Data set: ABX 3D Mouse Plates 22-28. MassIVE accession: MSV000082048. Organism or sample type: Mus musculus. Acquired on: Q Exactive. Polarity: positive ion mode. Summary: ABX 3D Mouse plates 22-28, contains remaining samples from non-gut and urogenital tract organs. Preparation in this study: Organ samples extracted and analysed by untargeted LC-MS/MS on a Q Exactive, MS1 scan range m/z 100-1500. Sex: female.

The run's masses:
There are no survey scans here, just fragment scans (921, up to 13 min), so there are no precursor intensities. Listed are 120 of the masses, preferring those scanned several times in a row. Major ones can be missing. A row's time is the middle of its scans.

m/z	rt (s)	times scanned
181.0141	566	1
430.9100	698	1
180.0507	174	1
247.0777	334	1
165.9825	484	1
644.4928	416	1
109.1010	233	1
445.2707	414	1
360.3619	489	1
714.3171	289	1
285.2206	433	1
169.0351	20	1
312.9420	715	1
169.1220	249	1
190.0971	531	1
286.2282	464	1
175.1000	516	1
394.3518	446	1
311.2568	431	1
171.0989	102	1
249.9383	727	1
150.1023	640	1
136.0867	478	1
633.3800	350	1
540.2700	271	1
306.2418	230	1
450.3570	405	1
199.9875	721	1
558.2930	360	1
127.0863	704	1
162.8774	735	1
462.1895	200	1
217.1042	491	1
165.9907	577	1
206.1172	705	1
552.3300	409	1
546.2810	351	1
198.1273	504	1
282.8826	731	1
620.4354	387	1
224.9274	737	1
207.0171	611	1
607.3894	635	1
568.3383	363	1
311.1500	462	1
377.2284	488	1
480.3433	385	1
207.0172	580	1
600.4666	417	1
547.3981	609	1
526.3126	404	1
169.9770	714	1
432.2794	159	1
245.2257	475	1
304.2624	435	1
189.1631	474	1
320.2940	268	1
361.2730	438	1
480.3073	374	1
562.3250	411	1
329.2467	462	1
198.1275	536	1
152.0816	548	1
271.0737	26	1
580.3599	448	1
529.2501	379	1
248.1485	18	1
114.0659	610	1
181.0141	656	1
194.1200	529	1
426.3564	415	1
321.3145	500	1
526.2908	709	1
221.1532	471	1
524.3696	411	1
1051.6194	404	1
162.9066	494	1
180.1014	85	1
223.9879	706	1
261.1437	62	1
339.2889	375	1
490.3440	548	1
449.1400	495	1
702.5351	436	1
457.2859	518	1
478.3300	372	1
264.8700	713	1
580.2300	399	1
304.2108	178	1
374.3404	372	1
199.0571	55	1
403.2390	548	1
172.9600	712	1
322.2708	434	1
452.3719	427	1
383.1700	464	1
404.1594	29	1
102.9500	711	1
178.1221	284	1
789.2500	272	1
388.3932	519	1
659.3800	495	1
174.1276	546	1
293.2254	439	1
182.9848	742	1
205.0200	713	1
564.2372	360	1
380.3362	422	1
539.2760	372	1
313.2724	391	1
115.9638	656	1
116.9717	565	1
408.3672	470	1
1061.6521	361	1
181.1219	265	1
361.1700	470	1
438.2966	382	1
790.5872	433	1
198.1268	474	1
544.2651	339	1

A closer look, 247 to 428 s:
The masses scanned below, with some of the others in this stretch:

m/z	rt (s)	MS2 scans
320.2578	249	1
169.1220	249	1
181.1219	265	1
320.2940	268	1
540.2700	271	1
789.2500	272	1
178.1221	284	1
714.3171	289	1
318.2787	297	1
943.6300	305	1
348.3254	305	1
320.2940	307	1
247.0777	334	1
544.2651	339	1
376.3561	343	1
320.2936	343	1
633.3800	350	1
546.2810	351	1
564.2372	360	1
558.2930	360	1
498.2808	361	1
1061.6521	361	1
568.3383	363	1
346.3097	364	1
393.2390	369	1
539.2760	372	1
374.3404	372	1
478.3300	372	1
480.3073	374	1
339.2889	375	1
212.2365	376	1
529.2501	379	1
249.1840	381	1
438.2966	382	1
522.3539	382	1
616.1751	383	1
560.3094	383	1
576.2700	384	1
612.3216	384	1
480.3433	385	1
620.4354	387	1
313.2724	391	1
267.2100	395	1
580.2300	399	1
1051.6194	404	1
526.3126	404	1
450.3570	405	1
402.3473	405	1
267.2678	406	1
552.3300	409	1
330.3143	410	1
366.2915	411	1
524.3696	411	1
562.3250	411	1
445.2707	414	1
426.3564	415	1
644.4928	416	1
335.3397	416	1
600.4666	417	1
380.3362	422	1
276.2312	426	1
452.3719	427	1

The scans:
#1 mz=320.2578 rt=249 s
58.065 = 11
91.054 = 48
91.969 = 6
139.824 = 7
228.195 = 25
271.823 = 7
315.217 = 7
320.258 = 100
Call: Ion C20H34NO2+, likely [M]+ of C20H34NO2; structure open. (p = 0.92). Likely class: Benzene and substituted derivatives.
Fragment ions: 58.065 C3H8N+; 91.054 C7H7+; 228.195 C13H26NO2+ loss of C7H8; 320.258 precursor
Possible structures for C20H34NO2 [M]+ (probability): C[N+](C)(CCCCCCCCCCC(=O)O)Cc1ccccc1 (in silico): 0.17; none of these: 0.83

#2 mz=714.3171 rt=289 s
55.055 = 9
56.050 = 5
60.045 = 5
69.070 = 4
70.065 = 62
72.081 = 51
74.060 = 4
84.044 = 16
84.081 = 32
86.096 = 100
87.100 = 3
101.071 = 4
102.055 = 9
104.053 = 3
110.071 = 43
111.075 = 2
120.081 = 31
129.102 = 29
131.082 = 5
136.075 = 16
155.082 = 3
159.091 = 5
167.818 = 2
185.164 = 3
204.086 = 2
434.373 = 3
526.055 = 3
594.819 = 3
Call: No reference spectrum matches. Tentative formulas, best first: C31H48N5O14+, score 0.09. Fragments with one fitting formula: 136.075 C8H10NO+, 129.102 C6H13N2O+, 120.081 C8H10N+, 110.071 C5H8N3+, 102.055 C4H8NO2+, 86.096 C5H12N+, 84.081 C5H10N+, 84.044 C4H6NO+, 72.081 C4H10N+, 70.065 C4H8N+. Possible markers: 136.075 (tyrosine immonium), 120.081 (phenylalanine immonium), 110.071 (histidine immonium).

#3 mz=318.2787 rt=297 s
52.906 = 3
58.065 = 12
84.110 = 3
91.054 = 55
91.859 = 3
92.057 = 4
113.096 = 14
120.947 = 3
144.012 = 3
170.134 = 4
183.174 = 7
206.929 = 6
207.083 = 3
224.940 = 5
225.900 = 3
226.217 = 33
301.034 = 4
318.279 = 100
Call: Ion C21H36NO+, likely [M]+ of C21H36NO; structure open. (p = 0.83). Likely class: Benzene and substituted derivatives.
Fragment ions: 58.065 C3H8N+; 91.054 C7H7+; 113.096 C7H13O+; 183.174 C12H23O+; 226.217 C14H28NO+ loss of C7H8; 318.279 precursor
Possible structures for C21H36NO [M]+ (probability): CCCCCCC(=O)CCCCC[N+](C)(C)Cc1ccccc1 (in silico): 0.18; none of these: 0.82

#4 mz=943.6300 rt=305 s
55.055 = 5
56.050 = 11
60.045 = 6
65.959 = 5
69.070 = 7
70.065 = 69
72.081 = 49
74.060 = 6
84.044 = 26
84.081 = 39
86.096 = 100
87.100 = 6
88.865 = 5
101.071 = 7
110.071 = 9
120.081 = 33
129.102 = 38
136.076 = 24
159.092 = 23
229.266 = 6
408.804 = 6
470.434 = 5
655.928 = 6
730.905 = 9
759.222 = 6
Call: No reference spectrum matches. No confident formula. Fragments with one fitting formula: 159.092 C10H11N2+, 136.076 C8H10NO+, 129.102 C6H13N2O+, 120.081 C8H10N+, 110.071 C5H8N3+, 101.071 C4H9N2O+, 86.096 C5H12N+, 84.081 C5H10N+, 84.044 C4H6NO+, 74.060 C3H8NO+, 72.081 C4H10N+, 70.065 C4H8N+, 69.070 C5H9+, 56.050 C3H6N+, 55.055 C4H7+. Possible markers: 159.092 (tryptophan immonium), 136.076 (tyrosine immonium), 120.081 (phenylalanine immonium).

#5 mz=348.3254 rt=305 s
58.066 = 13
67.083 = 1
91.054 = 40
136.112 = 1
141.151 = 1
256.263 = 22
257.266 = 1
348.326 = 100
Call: Ion formula C23H42NO+; adduct and structure open. (p = 1.00). Likely class: Benzene and substituted derivatives.
Fragment ions: 58.066 C3H8N+; 91.054 C7H7+; 256.263 C16H34NO+ loss of C7H8; 348.326 precursor

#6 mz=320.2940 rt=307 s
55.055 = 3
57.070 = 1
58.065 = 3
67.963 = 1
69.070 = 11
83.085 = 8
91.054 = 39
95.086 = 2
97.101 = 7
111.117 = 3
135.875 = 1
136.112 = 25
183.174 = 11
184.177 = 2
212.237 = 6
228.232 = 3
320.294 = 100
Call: Ion formula C21H38NO+; adduct and structure open. (p = 1.00). Likely class: Benzene and substituted derivatives.
Fragment ions: 55.055 C4H7+; 58.065 C3H8N+; 69.070 C5H9+; 83.085 C6H11+; 91.054 C7H7+; 97.101 C7H13+; 111.117 C8H15+; 136.112 C9H14N+; 183.174 C12H23O+; 212.237 C14H30N+; 228.232 C14H30NO+ loss of C7H8; 320.294 precursor

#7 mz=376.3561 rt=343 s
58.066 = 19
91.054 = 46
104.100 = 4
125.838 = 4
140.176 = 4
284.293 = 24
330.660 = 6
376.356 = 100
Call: Ion C25H46NO+, likely [M]+ of C25H46NO; structure open. (p = 0.96). Likely class: Benzene and substituted derivatives.
Fragment ions: 58.066 C3H8N+; 91.054 C7H7+; 284.293 C18H38NO+ loss of C7H8; 376.356 precursor
Possible structures for C25H46NO [M]+ (probability): C[N+](C)(CCCCCCCCCCCCCCCCO)Cc1ccccc1 (in silico): 0.18; none of these: 0.82

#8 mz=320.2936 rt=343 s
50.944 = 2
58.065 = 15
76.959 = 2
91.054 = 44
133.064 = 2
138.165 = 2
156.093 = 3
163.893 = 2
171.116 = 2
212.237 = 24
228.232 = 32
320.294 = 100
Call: Ion C21H38NO+, likely [M]+ of C21H38NO; structure open. (p = 0.92). Likely class: Benzene and substituted derivatives.
Fragment ions: 58.065 C3H8N+; 91.054 C7H7+; 133.064 C9H9O+; 171.116 C13H15+; 212.237 C14H30N+; 228.232 C14H30NO+ loss of C7H8; 320.294 precursor

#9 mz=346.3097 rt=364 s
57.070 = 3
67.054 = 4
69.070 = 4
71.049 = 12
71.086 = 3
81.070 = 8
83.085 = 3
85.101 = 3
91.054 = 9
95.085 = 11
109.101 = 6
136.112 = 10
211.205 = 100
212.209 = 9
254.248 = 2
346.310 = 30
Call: Ion C23H40NO+, likely [M]+ of C23H40NO; structure open. (p = 0.97). Likely class: Benzene and substituted derivatives.
Fragment ions: 67.054 C5H7+; 71.049 C4H7O+; 81.070 C6H9+; 91.054 C7H7+; 95.085 C7H11+; 109.101 C8H13+; 136.112 C9H14N+; 211.205 C14H27O+; 346.310 precursor
Possible structures for C23H40NO [M]+ (probability): CCCCCCCCCCC(=O)CCC[N+](C)(C)Cc1ccccc1 (in silico): 0.17; none of these: 0.83

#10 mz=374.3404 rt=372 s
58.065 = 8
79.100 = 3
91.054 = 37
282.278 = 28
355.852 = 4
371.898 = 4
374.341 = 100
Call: Ion C25H44NO+, likely [M]+ of C25H44NO; structure open. (p = 0.96). Likely class: Benzene and substituted derivatives.
Fragment ions: 58.065 C3H8N+; 91.054 C7H7+; 282.278 C18H36NO+ loss of C7H8; 374.341 precursor
Possible structures for C25H44NO [M]+ (probability): benzyl-hexadecanoyl-dimethylazanium, CCCCCCCCCCCCCCCC(=O)[N+](C)(C)Cc1ccccc1: 0.16; CC(=O)CCCCCCCCCCCCCC[N+](C)(C)Cc1ccccc1 (in silico): 0.14; none of these: 0.70

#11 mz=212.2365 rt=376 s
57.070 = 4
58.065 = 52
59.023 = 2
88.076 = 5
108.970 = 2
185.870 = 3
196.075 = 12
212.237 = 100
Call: Ion formula C14H30N+; adduct and structure open. (p = 0.97).
Fragment ions: 57.070 C4H9+; 58.065 C3H8N+; 212.237 precursor

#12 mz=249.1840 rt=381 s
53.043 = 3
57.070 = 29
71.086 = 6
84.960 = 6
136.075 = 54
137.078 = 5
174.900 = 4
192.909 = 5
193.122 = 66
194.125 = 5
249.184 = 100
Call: Ion formula C16H25O2+; adduct and structure open. Possibly formed in the source. (p = 0.99).
Fragment ions: 57.070 C4H9+; 71.086 C5H11+; 193.122 C12H17O2+ loss of C4H8; 249.184 precursor

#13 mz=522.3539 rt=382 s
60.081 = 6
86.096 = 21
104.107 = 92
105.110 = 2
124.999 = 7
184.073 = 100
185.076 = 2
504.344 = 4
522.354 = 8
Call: [M+H]+ of LPC 18:1, C26H52NO7P (rule-based lipid annotation).
Fragment ions: 60.081 C3H10N+; 86.096 C5H12N+; 104.107 C5H14NO+; 124.999 C2H6O4P+; 184.073 C5H15NO4P+; 522.354 precursor

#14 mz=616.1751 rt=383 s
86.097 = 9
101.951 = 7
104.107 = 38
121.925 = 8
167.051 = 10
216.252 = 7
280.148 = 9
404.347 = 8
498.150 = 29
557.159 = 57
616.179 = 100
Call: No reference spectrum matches. No confident formula. Fragments with one fitting formula: 104.107 C5H14NO+, 86.097 C5H12N+. Possible markers: 104.107 (choline), 86.097 (leucine or isoleucine immonium).

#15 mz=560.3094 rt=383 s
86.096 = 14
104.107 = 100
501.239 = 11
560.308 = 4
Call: Comes out with scan 13, and together they fit one molecule, C26H52NO7P, as [M+H]+ there and [M+K]+ here. Likely the lipid LPC 18:1 (C26H52NO7P, [M+K]+). (p = 0.89).
Fragment ions: 86.096 C5H12N+; 104.107 C5H14NO+; 560.308 precursor

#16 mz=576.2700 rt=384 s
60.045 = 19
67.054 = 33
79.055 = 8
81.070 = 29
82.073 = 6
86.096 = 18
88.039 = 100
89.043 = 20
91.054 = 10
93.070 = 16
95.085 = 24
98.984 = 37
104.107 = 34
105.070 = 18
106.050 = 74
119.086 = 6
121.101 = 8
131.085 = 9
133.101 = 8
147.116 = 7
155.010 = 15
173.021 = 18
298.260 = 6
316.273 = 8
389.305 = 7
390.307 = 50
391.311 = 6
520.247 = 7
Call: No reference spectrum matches. No confident formula. Fragments with one fitting formula: 147.116 C11H15+, 133.101 C10H13+, 131.085 C10H11+, 121.101 C9H13+, 119.086 C9H11+, 106.050 C3H8NO3+, 105.070 C8H9+, 104.107 C5H14NO+, 95.085 C7H11+, 93.070 C7H9+, 91.054 C7H7+, 88.039 C3H6NO2+, 86.096 C5H12N+, 81.070 C6H9+, 79.055 C6H7+, 67.054 C5H7+, 60.045 C2H6NO+. Possible markers: 104.107 (choline), 86.096 (leucine or isoleucine immonium).

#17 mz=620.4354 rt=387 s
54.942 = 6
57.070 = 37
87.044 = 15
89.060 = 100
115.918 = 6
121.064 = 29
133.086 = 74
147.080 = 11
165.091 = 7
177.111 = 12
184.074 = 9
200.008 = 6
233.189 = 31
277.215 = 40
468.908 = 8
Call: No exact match. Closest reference: Nonoxynol-9, CCCCCCCCCc1ccc(OCCOCCOCCOCCOCCOCCOCCOCCOCCO)cc1 ([M+NH4]+ 634.4525), shifted by -14.0157 (-CH2). That gives C32H58O10 ([M+NH4]+). Probably one CH2 fewer (demethylated form or lower homolog); the site is not known. The link is tentative.
Fragment ions: 57.070 C4H9+; 87.044 C4H7O2+; 89.060 C4H9O2+; 121.064 C8H9O+; 133.086 C6H13O3+; 147.080 C10H11O+; 165.091 C10H13O2+; 177.111 C8H17O4+; 233.189 C16H25O+; 277.215 C18H29O2+

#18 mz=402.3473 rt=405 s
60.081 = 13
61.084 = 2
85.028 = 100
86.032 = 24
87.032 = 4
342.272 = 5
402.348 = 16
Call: Tentative composition C23H46NO4+. What was isolated is the M+2 isotope of that ion. (p = 0.72)

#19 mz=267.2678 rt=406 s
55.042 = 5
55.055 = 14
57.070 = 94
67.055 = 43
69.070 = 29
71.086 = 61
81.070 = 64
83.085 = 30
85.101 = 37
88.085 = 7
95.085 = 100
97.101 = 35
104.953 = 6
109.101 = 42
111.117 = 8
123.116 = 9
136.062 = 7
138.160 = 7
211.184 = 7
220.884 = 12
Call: Ion formula C18H35O+; adduct and structure open. (p = 1.00). Likely class: Fatty Acyls.
Fragment ions: 55.055 C4H7+; 57.070 C4H9+; 67.055 C5H7+; 69.070 C5H9+; 71.086 C5H11+; 81.070 C6H9+; 83.085 C6H11+; 85.101 C6H13+; 95.085 C7H11+; 97.101 C7H13+; 109.101 C8H13+; 111.117 C8H15+; 123.116 C9H15+

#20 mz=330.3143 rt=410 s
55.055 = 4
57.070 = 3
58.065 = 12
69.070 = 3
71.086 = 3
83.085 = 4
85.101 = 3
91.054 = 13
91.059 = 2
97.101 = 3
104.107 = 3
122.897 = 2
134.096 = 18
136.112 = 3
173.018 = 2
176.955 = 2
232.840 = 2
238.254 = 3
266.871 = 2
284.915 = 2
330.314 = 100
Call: Ion formula C23H40N+; adduct and structure open. (p = 0.95).
Fragment ions: 55.055 C4H7+; 57.070 C4H9+; 58.065 C3H8N+; 69.070 C5H9+; 71.086 C5H11+; 83.085 C6H11+; 85.101 C6H13+; 91.054 C7H7+; 97.101 C7H13+; 134.096 C9H12N+; 136.112 C9H14N+; 330.314 precursor

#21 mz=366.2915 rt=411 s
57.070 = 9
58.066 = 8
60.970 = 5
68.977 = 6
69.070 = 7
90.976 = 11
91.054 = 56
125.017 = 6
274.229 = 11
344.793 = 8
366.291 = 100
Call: Ion C23H41ClN+, likely [M+H]+ of C23H40ClN; structure open. (p = 0.72). Likely class: Benzene and substituted derivatives.
Fragment ions: 57.070 C4H9+; 58.066 C3H8N+; 69.070 C5H9+; 91.054 C7H7+; 274.229 C16H33ClN+ loss of C7H8; 366.291 precursor

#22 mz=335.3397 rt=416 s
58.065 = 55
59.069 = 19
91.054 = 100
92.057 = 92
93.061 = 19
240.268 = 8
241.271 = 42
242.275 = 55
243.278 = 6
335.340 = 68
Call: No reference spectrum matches. No confident formula. Fragments with one fitting formula: 91.054 C7H7+, 58.065 C3H8N+. Possible markers: 91.054 (benzyl or tropylium).

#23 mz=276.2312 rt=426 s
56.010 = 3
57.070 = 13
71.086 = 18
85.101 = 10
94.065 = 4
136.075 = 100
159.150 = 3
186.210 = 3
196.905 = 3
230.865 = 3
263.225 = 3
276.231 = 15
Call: Ion C18H30NO+, likely [M+H]+ of C18H29NO; structure open. (p = 0.75).
Fragment ions: 57.070 C4H9+; 71.086 C5H11+; 85.101 C6H13+; 136.075 C8H10NO+; 276.231 precursor

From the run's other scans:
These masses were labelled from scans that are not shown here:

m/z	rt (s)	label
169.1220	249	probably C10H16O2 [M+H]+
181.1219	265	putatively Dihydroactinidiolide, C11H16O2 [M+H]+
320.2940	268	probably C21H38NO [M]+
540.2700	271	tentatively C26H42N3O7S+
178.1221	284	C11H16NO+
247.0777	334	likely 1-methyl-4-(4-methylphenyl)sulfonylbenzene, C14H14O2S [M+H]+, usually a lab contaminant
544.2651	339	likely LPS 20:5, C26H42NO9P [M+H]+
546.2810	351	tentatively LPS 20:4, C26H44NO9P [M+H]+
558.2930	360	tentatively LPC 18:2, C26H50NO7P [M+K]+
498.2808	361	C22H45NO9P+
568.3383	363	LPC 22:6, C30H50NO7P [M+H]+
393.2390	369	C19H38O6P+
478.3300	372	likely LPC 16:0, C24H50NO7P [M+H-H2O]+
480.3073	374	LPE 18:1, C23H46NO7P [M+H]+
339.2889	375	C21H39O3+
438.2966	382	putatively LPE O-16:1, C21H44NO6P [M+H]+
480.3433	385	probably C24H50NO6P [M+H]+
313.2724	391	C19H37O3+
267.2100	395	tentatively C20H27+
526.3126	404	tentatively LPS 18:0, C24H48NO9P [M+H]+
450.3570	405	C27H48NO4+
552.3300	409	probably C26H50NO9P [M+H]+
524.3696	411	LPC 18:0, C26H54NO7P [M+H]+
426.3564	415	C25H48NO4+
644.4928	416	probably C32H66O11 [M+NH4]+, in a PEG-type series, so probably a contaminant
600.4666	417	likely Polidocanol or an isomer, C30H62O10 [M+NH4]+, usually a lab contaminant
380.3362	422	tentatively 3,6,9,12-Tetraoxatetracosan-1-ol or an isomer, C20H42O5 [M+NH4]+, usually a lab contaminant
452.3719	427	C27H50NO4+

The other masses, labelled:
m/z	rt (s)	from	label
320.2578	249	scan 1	probably C20H34NO2 [M]+
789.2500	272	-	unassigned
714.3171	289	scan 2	unassigned
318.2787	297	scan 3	probably C21H36NO [M]+
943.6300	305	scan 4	unassigned
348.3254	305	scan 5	C23H42NO+
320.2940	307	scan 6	C21H38NO+
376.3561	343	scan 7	probably C25H46NO [M]+
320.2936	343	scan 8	probably C21H38NO [M]+
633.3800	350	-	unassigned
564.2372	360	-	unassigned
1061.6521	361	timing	probably [2M+Na]+ of the molecule that gives 558.2930 (tentatively LPC 18:2)
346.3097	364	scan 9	probably C23H40NO [M]+
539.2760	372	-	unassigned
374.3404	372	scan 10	probably C25H44NO [M]+
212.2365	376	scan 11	C14H30N+
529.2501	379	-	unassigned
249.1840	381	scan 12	C16H25O2+
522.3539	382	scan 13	LPC 18:1, C26H52NO7P [M+H]+
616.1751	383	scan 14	unassigned
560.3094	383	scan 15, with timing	probably [M+K]+ of the molecule that gives 522.3539 (LPC 18:1)
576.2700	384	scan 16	unassigned
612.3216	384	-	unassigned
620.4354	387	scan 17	probably C32H58O10 [M+NH4]+
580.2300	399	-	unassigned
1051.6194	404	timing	probably [2M+H]+ of the molecule that gives 526.3126 (tentatively LPS 18:0)
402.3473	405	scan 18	perhaps an isotope peak of C23H46NO4+
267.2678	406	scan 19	C18H35O+
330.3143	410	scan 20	C23H40N+
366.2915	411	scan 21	probably C23H40ClN [M+H]+
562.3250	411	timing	probably [M+K]+ of the molecule that gives 524.3696 (LPC 18:0)
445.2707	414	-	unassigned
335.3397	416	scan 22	unassigned
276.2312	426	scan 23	probably C18H29NO [M+H]+

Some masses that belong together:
- At 360 s, 2 masses probably come from one molecule, tentatively LPC 18:2 (C26H50NO7P): 558.2930 [M+K]+ and 1061.6521 [2M+Na]+.
- At 382 s, 2 masses probably come from one molecule, LPC 18:1 (C26H52NO7P): 522.3539 [M+H]+ and 560.3094 [M+K]+.
- At 404 s, 2 masses probably come from one molecule, tentatively LPS 18:0 (C24H48NO9P): 526.3126 [M+H]+ and 1051.6194 [2M+H]+.
- At 411 s, 2 masses probably come from one molecule, LPC 18:0 (C26H54NO7P): 524.3696 [M+H]+ and 562.3250 [M+K]+.